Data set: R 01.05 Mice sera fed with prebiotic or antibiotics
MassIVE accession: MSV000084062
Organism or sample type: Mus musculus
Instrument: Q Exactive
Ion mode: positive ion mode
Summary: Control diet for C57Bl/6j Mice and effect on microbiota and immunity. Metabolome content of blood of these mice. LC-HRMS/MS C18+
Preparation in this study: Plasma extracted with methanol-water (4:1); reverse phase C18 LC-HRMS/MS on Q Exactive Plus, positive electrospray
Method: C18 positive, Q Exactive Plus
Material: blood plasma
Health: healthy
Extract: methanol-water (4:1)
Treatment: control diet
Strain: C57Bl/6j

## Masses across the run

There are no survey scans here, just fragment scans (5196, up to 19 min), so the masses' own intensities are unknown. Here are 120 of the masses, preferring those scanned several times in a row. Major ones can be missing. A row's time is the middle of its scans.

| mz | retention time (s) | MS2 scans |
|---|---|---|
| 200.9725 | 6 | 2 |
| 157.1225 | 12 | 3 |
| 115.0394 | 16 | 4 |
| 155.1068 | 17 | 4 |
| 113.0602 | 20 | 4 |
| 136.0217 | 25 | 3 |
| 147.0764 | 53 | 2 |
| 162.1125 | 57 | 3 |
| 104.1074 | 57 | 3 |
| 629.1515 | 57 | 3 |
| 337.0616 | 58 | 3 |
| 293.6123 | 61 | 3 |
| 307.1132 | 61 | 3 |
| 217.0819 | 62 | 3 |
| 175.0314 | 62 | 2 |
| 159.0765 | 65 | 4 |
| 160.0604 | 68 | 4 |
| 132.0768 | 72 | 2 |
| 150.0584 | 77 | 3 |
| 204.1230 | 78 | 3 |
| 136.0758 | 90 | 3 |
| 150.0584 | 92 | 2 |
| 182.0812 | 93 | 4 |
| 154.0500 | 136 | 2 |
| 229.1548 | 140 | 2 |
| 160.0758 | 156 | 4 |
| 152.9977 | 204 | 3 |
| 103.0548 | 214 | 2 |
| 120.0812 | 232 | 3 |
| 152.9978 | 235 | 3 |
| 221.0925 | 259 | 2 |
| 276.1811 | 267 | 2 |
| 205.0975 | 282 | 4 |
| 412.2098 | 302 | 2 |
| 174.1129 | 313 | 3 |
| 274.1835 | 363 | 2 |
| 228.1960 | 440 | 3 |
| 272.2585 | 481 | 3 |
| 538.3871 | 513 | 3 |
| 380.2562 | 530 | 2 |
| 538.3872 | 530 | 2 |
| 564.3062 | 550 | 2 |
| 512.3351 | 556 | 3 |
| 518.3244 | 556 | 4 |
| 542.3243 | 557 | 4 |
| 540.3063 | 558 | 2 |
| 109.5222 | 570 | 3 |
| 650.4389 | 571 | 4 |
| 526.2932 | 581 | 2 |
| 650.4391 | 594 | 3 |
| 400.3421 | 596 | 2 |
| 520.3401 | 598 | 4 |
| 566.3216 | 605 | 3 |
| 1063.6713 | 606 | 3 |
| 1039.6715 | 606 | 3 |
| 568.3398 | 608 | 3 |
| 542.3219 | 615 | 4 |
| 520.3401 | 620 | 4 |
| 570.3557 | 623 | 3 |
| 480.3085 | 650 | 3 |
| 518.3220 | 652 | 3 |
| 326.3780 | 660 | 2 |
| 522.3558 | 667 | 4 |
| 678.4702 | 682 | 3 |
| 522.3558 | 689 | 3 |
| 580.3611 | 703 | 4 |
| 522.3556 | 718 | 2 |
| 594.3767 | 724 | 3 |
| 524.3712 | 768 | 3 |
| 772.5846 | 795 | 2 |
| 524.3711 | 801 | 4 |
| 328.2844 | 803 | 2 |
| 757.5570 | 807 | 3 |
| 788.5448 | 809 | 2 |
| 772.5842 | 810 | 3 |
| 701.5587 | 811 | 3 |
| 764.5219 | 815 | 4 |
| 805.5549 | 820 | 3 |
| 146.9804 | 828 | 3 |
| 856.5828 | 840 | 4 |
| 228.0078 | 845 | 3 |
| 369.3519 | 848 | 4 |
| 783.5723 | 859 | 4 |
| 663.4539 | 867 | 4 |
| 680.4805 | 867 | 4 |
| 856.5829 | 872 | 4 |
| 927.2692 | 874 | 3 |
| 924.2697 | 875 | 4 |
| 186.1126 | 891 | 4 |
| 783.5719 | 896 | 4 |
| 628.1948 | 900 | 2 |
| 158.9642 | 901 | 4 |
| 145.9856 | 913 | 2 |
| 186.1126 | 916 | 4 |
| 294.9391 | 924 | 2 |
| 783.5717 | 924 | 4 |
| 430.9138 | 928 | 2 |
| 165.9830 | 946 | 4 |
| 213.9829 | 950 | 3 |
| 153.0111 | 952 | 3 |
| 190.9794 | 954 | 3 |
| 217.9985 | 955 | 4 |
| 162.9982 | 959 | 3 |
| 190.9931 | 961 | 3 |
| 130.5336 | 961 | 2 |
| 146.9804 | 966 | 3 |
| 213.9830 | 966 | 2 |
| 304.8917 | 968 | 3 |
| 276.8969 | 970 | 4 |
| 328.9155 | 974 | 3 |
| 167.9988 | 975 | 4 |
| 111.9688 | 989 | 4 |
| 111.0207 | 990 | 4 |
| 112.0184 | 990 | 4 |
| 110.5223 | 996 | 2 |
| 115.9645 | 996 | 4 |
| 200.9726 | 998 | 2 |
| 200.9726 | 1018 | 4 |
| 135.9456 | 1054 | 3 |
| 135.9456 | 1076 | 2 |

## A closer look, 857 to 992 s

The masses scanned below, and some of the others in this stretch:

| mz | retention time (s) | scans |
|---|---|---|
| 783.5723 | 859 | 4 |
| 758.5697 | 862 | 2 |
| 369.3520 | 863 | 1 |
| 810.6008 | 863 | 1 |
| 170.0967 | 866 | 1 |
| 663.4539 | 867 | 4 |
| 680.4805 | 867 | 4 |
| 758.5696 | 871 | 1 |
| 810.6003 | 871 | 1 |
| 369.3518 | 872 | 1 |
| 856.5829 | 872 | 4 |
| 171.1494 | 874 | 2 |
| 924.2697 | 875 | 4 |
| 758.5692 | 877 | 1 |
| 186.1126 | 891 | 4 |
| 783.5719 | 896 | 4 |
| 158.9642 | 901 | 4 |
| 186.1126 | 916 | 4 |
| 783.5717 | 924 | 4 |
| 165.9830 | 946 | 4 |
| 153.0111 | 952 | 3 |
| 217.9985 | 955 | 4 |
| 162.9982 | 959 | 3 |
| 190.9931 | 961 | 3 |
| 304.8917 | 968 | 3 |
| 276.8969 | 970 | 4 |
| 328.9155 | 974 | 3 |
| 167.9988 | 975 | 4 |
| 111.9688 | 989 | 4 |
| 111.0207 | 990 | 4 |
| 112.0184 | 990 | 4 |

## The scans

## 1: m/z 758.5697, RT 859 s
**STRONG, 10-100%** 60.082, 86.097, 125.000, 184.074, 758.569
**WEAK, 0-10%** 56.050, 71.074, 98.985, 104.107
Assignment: Fragments are those of a phosphatidylcholine. Mass fits PC 34:2, C42H80NO8P, as [M+H]+.
Peaks: 758.569 C42H81NO8P+ (precursor); 184.074 C5H15NO4P+; 125.000 C2H6O4P+; 86.097 C5H12N+; 60.082 C3H10N+

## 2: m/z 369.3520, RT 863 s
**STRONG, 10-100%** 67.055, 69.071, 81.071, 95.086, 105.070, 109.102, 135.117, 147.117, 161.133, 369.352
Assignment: Composition C27H45+; not identified further. (p = 1.00). Likely class: Steroids and steroid derivatives.
Peaks: 369.352 C27H45+ (precursor); 161.133 C12H17+; 147.117 C11H15+; 135.117 C10H15+; 109.102 C8H13+; 105.070 C8H9+; 95.086 C7H11+; 81.071 C6H9+; 69.071 C5H9+; 67.055 C5H7+

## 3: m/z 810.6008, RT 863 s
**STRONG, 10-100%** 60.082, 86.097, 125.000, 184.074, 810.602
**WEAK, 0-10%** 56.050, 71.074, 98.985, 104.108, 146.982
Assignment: Ion C46H85NO8P+, likely [M+H]+ of C46H84NO8P; structure open. (p = 0.94). Likely class: Glycerophospholipids.
Peaks: 810.602 C46H85NO8P+ (precursor); 184.074 C5H15NO4P+; 125.000 C2H6O4P+; 86.097 C5H12N+; 60.082 C3H10N+

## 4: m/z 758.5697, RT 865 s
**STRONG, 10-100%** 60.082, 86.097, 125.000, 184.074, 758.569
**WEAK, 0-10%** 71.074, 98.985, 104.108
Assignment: PC 34:2, C42H80NO8P, [M+H]+; phosphatidylcholine by its class-specific fragments.
Peaks: 758.569 C42H81NO8P+ (precursor); 184.074 C5H15NO4P+; 125.000 C2H6O4P+; 86.097 C5H12N+; 60.082 C3H10N+

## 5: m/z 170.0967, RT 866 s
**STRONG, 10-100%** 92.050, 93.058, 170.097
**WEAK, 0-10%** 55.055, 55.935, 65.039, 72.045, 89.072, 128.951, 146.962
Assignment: Composition C12H12N+; not identified further. (p = 1.00). Likely class: Benzene and substituted derivatives.
Peaks: 170.097 C12H12N+ (precursor); 93.058 C6H7N+•; 92.050 C6H6N+ (C6H6 lost); 65.039 C5H5+; 55.055 C4H7+

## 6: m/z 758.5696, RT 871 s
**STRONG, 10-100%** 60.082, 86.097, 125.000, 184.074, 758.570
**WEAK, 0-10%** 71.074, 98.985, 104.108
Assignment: Fragments are those of a phosphatidylcholine. Mass fits PC 34:2, C42H80NO8P, as [M+H]+.
Peaks: 758.570 C42H81NO8P+ (precursor); 184.074 C5H15NO4P+; 125.000 C2H6O4P+; 86.097 C5H12N+; 60.082 C3H10N+

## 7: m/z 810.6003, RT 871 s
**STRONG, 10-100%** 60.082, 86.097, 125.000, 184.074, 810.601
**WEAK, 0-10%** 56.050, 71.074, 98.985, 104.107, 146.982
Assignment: Ion C46H85NO8P+, likely [M+H]+ of C46H84NO8P; structure open. (p = 0.94). Likely class: Glycerophospholipids.
Peaks: 810.601 C46H85NO8P+ (precursor); 184.074 C5H15NO4P+; 125.000 C2H6O4P+; 86.097 C5H12N+; 60.082 C3H10N+

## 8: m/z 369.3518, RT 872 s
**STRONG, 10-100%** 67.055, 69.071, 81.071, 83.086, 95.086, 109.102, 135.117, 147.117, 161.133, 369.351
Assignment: Composition C27H45+; not identified further. (p = 1.00). Likely class: Steroids and steroid derivatives.
Peaks: 369.351 C27H45+ (precursor); 161.133 C12H17+; 147.117 C11H15+; 135.117 C10H15+; 109.102 C8H13+; 95.086 C7H11+; 83.086 C6H11+; 81.071 C6H9+; 69.071 C5H9+; 67.055 C5H7+

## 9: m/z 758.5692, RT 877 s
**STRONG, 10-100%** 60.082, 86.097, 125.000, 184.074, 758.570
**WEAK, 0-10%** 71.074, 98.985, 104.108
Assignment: Lipid: PC 34:2 (C42H80NO8P, [M+H]+). Only the total of carbons and double bonds is known.
Peaks: 758.570 C42H81NO8P+ (precursor); 184.074 C5H15NO4P+; 125.000 C2H6O4P+; 86.097 C5H12N+; 60.082 C3H10N+

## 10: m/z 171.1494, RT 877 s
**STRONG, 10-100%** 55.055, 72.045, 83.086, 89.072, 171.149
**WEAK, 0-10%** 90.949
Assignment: Ion C9H19N2O+, likely [M+H]+ of C9H18N2O; structure open. (p = 0.90).
Peaks: 171.149 C9H19N2O+ (precursor); 89.072 C3H9N2O+ (C6H10 lost); 83.086 C6H11+ (C3H8N2O lost); 72.045 C3H6NO+ (C6H13N lost); 55.055 C4H7+
Possible structures for C9H18N2O [M+H]+ (probability): 28% 3-Cyclohexyl-1,1-dimethylurea, CN(C)C(=O)NC1CCCCC1; 72% none of these

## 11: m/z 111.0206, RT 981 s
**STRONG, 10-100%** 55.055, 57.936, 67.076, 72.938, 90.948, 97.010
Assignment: Tentative composition C2H8O3P+. This scan alone may not settle the call. Much of the strong signal is not assigned to this ion.

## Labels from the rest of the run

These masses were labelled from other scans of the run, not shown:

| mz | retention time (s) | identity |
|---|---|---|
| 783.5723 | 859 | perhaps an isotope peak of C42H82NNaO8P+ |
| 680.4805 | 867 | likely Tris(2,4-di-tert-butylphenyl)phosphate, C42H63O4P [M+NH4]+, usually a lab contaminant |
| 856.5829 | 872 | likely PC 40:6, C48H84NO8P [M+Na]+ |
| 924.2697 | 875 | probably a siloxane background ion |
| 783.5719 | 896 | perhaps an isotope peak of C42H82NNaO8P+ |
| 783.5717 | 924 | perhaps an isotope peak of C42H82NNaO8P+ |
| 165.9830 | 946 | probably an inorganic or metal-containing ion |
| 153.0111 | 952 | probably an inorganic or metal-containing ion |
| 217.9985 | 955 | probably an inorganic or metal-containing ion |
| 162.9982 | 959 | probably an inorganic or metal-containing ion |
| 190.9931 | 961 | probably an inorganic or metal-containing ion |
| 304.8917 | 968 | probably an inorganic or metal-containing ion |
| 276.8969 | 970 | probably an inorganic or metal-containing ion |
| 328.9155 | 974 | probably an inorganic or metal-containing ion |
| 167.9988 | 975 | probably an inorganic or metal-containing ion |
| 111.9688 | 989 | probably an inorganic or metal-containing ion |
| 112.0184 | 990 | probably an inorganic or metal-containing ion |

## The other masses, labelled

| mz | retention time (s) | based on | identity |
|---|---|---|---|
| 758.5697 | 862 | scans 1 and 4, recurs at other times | PC 34:2, C42H80NO8P [M+H]+ (perhaps background, or a peak's tail) |
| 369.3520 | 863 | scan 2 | C27H45+ |
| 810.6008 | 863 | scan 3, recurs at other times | probably C46H84NO8P [M+H]+ (perhaps background, or a peak's tail) |
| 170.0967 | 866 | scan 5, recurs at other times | C12H12N+ (perhaps background, or a peak's tail) |
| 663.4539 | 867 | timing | probably [M+H]+ of the molecule that gives 680.4805 (likely Tris(2,4-di-tert-butylphenyl)phosphate), usually a lab contaminant |
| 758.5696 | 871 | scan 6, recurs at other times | PC 34:2, C42H80NO8P [M+H]+ (perhaps background, or a peak's tail) |
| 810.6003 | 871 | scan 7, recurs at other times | probably C46H84NO8P [M+H]+ (perhaps background, or a peak's tail) |
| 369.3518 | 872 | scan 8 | C27H45+ |
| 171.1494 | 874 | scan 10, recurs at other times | probably C9H18N2O [M+H]+ (perhaps background, or a peak's tail) |
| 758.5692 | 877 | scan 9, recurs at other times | PC 34:2, C42H80NO8P [M+H]+ (perhaps background, or a peak's tail) |
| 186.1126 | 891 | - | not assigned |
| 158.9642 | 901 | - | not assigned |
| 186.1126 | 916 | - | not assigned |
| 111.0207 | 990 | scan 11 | tentatively C2H8O3P+ (the spectrum may be mixed) |

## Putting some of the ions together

- At 867 s, 2 masses probably come from one molecule, likely Tris(2,4-di-tert-butylphenyl)phosphate (C42H63O4P), usually a lab contaminant: 680.4805 [M+NH4]+ and 663.4539 [M+H]+.